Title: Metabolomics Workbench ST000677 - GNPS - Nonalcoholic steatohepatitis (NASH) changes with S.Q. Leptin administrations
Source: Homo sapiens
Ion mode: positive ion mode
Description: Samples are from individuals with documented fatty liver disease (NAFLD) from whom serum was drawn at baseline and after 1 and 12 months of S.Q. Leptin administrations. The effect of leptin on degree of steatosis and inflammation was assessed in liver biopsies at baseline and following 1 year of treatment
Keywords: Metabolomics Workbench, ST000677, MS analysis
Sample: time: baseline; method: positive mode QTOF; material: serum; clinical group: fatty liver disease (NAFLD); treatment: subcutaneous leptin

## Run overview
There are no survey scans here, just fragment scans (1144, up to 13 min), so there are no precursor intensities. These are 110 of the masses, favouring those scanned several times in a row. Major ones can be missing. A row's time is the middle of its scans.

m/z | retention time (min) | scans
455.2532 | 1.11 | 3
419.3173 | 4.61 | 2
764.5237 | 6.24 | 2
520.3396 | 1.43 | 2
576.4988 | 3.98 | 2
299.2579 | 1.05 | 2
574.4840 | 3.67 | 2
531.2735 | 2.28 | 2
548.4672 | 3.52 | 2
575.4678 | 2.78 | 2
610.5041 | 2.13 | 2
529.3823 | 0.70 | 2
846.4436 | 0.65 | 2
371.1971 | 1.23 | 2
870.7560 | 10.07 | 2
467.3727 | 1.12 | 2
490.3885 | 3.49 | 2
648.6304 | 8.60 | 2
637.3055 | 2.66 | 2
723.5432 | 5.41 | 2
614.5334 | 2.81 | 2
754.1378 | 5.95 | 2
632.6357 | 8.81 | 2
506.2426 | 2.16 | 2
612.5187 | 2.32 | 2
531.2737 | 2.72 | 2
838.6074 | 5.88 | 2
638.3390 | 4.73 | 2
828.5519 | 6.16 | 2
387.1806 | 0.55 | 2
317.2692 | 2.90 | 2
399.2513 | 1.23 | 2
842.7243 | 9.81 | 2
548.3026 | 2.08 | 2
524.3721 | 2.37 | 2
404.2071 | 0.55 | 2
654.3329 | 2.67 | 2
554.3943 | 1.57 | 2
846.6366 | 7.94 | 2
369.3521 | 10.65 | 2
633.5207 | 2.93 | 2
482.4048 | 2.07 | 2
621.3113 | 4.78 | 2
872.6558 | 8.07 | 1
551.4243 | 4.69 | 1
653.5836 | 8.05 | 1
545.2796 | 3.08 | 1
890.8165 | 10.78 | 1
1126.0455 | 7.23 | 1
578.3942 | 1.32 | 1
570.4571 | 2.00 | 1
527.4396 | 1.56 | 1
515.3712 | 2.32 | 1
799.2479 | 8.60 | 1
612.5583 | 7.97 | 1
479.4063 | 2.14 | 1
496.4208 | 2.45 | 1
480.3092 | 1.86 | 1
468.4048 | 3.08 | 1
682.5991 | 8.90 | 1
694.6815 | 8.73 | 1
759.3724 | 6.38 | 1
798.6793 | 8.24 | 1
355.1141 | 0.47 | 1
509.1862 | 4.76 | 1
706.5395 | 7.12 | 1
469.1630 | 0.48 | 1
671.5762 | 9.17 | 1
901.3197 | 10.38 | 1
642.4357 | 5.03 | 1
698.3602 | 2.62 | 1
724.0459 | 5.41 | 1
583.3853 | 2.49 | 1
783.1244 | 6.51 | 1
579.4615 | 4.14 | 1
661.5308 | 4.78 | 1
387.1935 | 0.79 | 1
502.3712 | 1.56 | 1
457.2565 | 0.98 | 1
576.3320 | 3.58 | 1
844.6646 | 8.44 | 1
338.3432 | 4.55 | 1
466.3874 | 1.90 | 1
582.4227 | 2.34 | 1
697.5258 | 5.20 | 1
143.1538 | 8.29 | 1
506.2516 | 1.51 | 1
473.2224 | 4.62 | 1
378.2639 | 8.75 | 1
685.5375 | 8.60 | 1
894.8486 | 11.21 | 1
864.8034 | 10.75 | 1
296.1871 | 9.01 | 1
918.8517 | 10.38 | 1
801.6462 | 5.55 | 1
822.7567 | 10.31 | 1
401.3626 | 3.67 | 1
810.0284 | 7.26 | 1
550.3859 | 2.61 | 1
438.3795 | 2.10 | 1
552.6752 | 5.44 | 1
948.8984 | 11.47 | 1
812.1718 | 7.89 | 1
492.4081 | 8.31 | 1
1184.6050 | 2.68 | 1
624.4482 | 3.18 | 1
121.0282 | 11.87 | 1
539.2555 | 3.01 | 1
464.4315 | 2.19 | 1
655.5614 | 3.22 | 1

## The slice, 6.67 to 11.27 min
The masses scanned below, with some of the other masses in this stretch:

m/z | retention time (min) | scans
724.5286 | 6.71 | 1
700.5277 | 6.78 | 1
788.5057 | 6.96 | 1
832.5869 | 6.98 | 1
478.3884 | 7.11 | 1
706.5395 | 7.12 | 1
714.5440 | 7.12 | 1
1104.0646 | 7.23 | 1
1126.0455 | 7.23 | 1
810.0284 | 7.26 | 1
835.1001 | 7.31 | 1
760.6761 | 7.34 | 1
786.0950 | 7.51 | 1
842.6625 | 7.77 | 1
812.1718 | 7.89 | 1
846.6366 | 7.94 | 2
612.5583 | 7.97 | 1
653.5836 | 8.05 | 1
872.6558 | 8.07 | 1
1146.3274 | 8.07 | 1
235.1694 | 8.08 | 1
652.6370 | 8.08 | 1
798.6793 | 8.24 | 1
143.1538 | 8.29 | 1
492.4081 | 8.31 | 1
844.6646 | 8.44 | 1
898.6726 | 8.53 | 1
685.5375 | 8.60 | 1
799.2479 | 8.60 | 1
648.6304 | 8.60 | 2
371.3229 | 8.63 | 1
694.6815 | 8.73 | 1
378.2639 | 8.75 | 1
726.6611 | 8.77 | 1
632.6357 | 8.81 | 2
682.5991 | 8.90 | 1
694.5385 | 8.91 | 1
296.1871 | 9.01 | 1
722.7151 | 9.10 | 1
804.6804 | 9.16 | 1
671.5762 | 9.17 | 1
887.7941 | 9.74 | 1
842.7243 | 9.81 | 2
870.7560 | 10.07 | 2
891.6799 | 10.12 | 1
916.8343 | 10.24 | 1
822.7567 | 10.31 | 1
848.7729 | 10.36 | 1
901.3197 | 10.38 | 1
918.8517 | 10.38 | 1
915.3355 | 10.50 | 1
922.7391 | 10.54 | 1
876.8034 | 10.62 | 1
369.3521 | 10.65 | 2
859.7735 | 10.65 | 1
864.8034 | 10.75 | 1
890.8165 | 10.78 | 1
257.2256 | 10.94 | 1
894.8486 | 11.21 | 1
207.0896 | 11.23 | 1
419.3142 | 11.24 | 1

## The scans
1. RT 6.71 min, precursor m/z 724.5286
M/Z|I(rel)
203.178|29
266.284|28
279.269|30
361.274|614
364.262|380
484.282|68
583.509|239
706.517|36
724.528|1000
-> Tentatively the lipid PE O-36:5 (C41H74NO7P, [M+H]+).
Peaks:
  724.528 = C41H75NO7P+ (precursor)
  706.517 = C41H73NO6P+ loss of H2O
  583.509 = C39H67O3+ loss of C2H8NO4P
  484.282 = C25H43NO6P+
  361.274 = C23H37O3+
  279.269 = C19H35O+
  266.284 = C18H36N+
  203.178 = C15H23+

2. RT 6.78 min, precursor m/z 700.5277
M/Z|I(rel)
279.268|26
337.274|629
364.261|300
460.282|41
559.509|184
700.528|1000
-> Tentatively the lipid PE O-34:3 (C39H74NO7P, [M+H]+).
Peaks:
  700.528 = C39H75NO7P+ (precursor)
  559.509 = C37H67O3+ loss of C2H8NO4P
  460.282 = C23H43NO6P+
  337.274 = C21H37O3+
  279.268 = C19H35O+

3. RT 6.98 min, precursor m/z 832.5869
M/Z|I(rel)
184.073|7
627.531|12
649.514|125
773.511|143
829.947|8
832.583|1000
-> Ion C46H84NNaO8P+, likely [M+Na]+ of C46H84NO8P; structure open. Class: Glycerophospholipids.
Peaks:
  832.583 = C46H84NNaO8P+ (precursor)
  773.511 = C43H75NaO8P+ loss of C3H9N

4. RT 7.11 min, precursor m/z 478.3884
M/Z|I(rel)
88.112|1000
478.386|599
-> Ion formula probably C29H52NO4+. Class: Steroids and steroid derivatives. A better scan would help confirm this.
Peaks:
  478.386 = C29H52NO4+ (precursor)
  88.112 = C5H14N+

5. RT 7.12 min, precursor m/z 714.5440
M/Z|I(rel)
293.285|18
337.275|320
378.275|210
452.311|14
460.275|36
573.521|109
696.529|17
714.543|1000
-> Ion formula probably C40H77NO7P+.
Peaks:
  714.543 = C40H77NO7P+ (precursor)
  696.529 = C40H75NO6P+ loss of H2O
  573.521 = C38H69O3+ loss of C2H8NO4P
  452.311 = C22H47NO6P+
  378.275 = C19H41NO4P+
  337.275 = C21H37O3+
  293.285 = C20H37O+

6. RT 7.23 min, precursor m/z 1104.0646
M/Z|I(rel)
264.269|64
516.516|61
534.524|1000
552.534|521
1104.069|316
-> Ion formula probably C70H139N2O6+. Some main peaks are unassigned, so the spectrum may be mixed.

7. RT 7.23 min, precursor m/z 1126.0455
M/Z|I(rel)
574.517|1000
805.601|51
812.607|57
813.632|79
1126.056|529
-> Ion formula probably C70H138N2NaO6+. Another ion of the same compound would help confirm this. Some main peaks are unassigned, so the spectrum may be mixed.

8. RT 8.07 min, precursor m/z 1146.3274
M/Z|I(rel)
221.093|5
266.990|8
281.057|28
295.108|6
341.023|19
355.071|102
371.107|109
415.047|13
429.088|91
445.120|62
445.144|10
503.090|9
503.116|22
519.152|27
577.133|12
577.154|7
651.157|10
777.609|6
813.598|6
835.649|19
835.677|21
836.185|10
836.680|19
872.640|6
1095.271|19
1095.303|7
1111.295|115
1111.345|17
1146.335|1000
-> Likely siloxane background ion.

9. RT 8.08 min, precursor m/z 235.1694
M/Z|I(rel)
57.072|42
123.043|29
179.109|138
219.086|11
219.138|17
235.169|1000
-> Ion C15H23O2+, likely [M+H]+ of C15H22O2; structure open.

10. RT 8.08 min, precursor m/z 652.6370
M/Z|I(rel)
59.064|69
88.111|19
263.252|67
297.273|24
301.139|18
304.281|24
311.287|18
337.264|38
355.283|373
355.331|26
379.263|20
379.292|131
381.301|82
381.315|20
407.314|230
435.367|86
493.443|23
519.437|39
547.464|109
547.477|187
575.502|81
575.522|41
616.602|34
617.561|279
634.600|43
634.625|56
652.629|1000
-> Losses from the precursor: H2O to 634.625. Low-mass fragments fit 88.111 C5H14N+.

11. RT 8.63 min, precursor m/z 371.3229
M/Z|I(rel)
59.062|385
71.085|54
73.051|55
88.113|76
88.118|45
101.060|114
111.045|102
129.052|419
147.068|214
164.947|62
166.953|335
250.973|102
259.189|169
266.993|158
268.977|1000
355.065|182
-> Low-mass fragments fit 101.060 C5H9O2+, 88.113 C5H14N+, 71.085 C5H11+.

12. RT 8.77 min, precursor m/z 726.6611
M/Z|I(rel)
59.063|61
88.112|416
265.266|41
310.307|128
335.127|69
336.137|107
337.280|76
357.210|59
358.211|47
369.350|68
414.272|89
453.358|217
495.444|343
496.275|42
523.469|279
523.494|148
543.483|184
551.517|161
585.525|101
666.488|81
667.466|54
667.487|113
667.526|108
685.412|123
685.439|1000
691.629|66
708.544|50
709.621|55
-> Ion formula probably C44H88NO6+.

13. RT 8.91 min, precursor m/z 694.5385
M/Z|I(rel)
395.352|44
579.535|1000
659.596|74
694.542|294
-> Ion formula C37H77NO8P+; adduct and structure open.

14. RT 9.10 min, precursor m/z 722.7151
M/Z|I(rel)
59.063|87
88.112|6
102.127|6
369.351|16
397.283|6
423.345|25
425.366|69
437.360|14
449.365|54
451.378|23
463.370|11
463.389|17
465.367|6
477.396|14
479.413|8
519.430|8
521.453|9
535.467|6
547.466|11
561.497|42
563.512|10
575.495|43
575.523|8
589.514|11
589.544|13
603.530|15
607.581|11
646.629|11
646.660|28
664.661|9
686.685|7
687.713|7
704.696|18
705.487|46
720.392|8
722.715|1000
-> Low-mass fragments fit 102.127 C6H16N+, 88.112 C5H14N+.

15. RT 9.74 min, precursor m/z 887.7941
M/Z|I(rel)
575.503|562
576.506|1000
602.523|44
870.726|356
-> Ion formula C56H104NO6+; adduct and structure open. The selected precursor is its M+1 isotope peak.

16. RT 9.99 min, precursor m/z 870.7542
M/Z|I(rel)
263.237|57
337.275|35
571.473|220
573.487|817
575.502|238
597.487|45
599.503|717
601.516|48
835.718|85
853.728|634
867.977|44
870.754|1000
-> [M+NH4]+ of TG 52:5, C55H96O6 (rule-based lipid annotation). Only the total of carbons and double bonds is known.
Peaks:
  870.754 = C55H100NO6+ (precursor)
  853.728 = C55H97O6+ loss of NH3
  835.718 = C55H95O5+ loss of H2O + NH3
  601.516 = C39H69O4+
  599.503 = C39H67O4+
  597.487 = C39H65O4+
  575.502 = C37H67O4+
  573.487 = C37H65O4+
  571.473 = C37H63O4+
  337.275 = C21H37O3+
  263.237 = C18H31O+

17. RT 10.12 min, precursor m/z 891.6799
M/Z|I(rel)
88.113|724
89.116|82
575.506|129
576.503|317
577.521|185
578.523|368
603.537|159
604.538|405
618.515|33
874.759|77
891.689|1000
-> Comes out with scan 16, and the two masses fit one molecule, C55H96O6, as [M+NH4]+ there and [M+K]+ here. That would make the ion C55H96KO6+.
Peaks:
  891.689 = C55H96KO6+ (precursor)
  604.538 = C39H72O4+•
  603.537 = C39H71O4+
  577.521 = C37H69O4+
  576.503 = C39H69K+•
  575.506 = C37H67O4+

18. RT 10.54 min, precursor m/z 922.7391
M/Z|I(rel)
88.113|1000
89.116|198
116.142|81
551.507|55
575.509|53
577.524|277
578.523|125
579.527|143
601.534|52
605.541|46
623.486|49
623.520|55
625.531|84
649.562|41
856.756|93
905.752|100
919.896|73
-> Low-mass fragments fit 116.142 C7H18N+, 88.113 C5H14N+.

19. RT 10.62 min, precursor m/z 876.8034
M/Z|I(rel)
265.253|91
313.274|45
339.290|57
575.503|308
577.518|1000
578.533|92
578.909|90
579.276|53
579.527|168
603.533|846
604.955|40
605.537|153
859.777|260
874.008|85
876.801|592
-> Level 3: TG 52:2 | C55H102O6 | [M+NH4]+. Only the total of carbons and double bonds is known.
Peaks:
  876.801 = C55H106NO6+ (precursor)
  859.777 = C55H103O6+ loss of NH3
  605.537 = C38H71NO4+•
  603.533 = C39H71O4+
  577.518 = C37H69O4+
  575.503 = C37H67O4+
  339.290 = C21H39O3+
  313.274 = C19H37O3+
  265.253 = C18H33O+

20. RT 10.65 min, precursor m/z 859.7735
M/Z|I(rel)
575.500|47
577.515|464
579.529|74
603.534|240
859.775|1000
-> Elutes with scan 19, and the two masses fit one molecule, C55H102O6, as [M+NH4]+ there and [M+H]+ here. That would make the ion C55H103O6+.

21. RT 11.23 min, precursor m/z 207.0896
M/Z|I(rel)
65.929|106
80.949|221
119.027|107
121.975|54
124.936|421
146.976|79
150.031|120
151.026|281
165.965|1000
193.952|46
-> Probably not a sample metabolite as such: calcium adduct ion, CaC8H18NONa+.

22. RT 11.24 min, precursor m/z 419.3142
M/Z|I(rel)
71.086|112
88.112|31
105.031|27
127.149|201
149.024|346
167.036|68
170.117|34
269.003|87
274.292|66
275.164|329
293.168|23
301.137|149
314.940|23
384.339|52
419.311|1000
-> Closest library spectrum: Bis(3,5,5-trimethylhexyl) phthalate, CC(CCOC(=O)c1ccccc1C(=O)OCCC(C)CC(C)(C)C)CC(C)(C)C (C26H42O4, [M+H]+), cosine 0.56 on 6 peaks; too weak to name it. Ranked ion formulas (unconfirmed): C26H43O4+ 0.23. Low-mass fragments fit 127.149 C9H19+, 88.112 C5H14N+, 71.086 C5H11+.

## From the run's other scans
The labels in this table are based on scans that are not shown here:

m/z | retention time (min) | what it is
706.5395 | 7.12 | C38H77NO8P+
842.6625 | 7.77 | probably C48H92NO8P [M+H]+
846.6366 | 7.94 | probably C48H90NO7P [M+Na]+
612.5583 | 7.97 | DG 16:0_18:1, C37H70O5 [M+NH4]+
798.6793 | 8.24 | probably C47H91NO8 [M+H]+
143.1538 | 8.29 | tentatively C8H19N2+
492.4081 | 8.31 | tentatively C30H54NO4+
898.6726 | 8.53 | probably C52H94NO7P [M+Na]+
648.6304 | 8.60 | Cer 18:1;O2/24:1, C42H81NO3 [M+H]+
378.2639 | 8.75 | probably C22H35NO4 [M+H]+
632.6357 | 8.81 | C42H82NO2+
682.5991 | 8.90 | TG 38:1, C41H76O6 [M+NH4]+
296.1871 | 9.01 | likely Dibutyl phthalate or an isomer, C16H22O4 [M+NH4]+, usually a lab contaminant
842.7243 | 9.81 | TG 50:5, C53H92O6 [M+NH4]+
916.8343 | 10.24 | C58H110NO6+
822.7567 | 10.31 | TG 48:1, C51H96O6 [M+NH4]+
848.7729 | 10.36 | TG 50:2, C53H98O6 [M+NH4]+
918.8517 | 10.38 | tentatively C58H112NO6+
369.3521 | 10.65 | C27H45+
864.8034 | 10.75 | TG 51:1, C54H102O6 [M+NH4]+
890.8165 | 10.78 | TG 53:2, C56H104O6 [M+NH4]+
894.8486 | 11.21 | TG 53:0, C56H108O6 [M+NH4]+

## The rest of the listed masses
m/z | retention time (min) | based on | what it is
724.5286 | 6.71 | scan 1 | tentatively PE O-36:5, C41H74NO7P [M+H]+
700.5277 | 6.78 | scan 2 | tentatively PE O-34:3, C39H74NO7P [M+H]+
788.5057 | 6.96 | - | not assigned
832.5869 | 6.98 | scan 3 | probably C46H84NO8P [M+Na]+
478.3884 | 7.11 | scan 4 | tentatively C29H52NO4+
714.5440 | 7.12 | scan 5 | tentatively C40H77NO7P+
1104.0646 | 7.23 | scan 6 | tentatively C70H139N2O6+ (the spectrum may be mixed)
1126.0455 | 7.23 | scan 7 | tentatively C70H138N2NaO6+ (the spectrum may be mixed)
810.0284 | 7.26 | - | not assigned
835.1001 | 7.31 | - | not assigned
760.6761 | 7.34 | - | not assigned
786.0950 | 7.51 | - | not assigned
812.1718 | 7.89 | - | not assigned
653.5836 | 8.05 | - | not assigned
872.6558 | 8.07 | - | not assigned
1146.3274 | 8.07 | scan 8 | probably a siloxane background ion
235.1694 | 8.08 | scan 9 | probably C15H22O2 [M+H]+
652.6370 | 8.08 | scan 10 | not assigned
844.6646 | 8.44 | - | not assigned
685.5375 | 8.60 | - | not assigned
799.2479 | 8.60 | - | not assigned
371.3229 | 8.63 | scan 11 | not assigned
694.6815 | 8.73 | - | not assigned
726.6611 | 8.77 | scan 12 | tentatively C44H88NO6+
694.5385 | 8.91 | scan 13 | probably C37H77NO8P+
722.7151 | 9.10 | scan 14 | not assigned
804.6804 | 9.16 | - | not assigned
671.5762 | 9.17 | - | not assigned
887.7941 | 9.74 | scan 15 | perhaps an isotope peak of C56H104NO6+
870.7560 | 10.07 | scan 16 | TG 52:5, C55H96O6 [M+NH4]+
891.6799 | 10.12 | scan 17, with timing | probably [M+K]+ of the molecule that gives 870.7560 (TG 52:5)
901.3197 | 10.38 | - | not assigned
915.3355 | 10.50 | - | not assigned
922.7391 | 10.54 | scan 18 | not assigned
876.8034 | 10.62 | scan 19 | TG 52:2, C55H102O6 [M+NH4]+
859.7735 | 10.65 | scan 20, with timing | probably [M+H]+ of the molecule that gives 876.8034 (TG 52:2)
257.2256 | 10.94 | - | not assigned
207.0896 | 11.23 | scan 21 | probably a calcium adduct ion
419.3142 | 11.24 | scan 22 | not assigned

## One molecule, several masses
- At 10.07 min, 2 masses probably come from one molecule, TG 52:5 (C55H96O6): 870.7560 [M+NH4]+ and 891.6799 [M+K]+.
- At 10.62 min, 2 masses probably come from one molecule, TG 52:2 (C55H102O6): 876.8034 [M+NH4]+ and 859.7735 [M+H]+.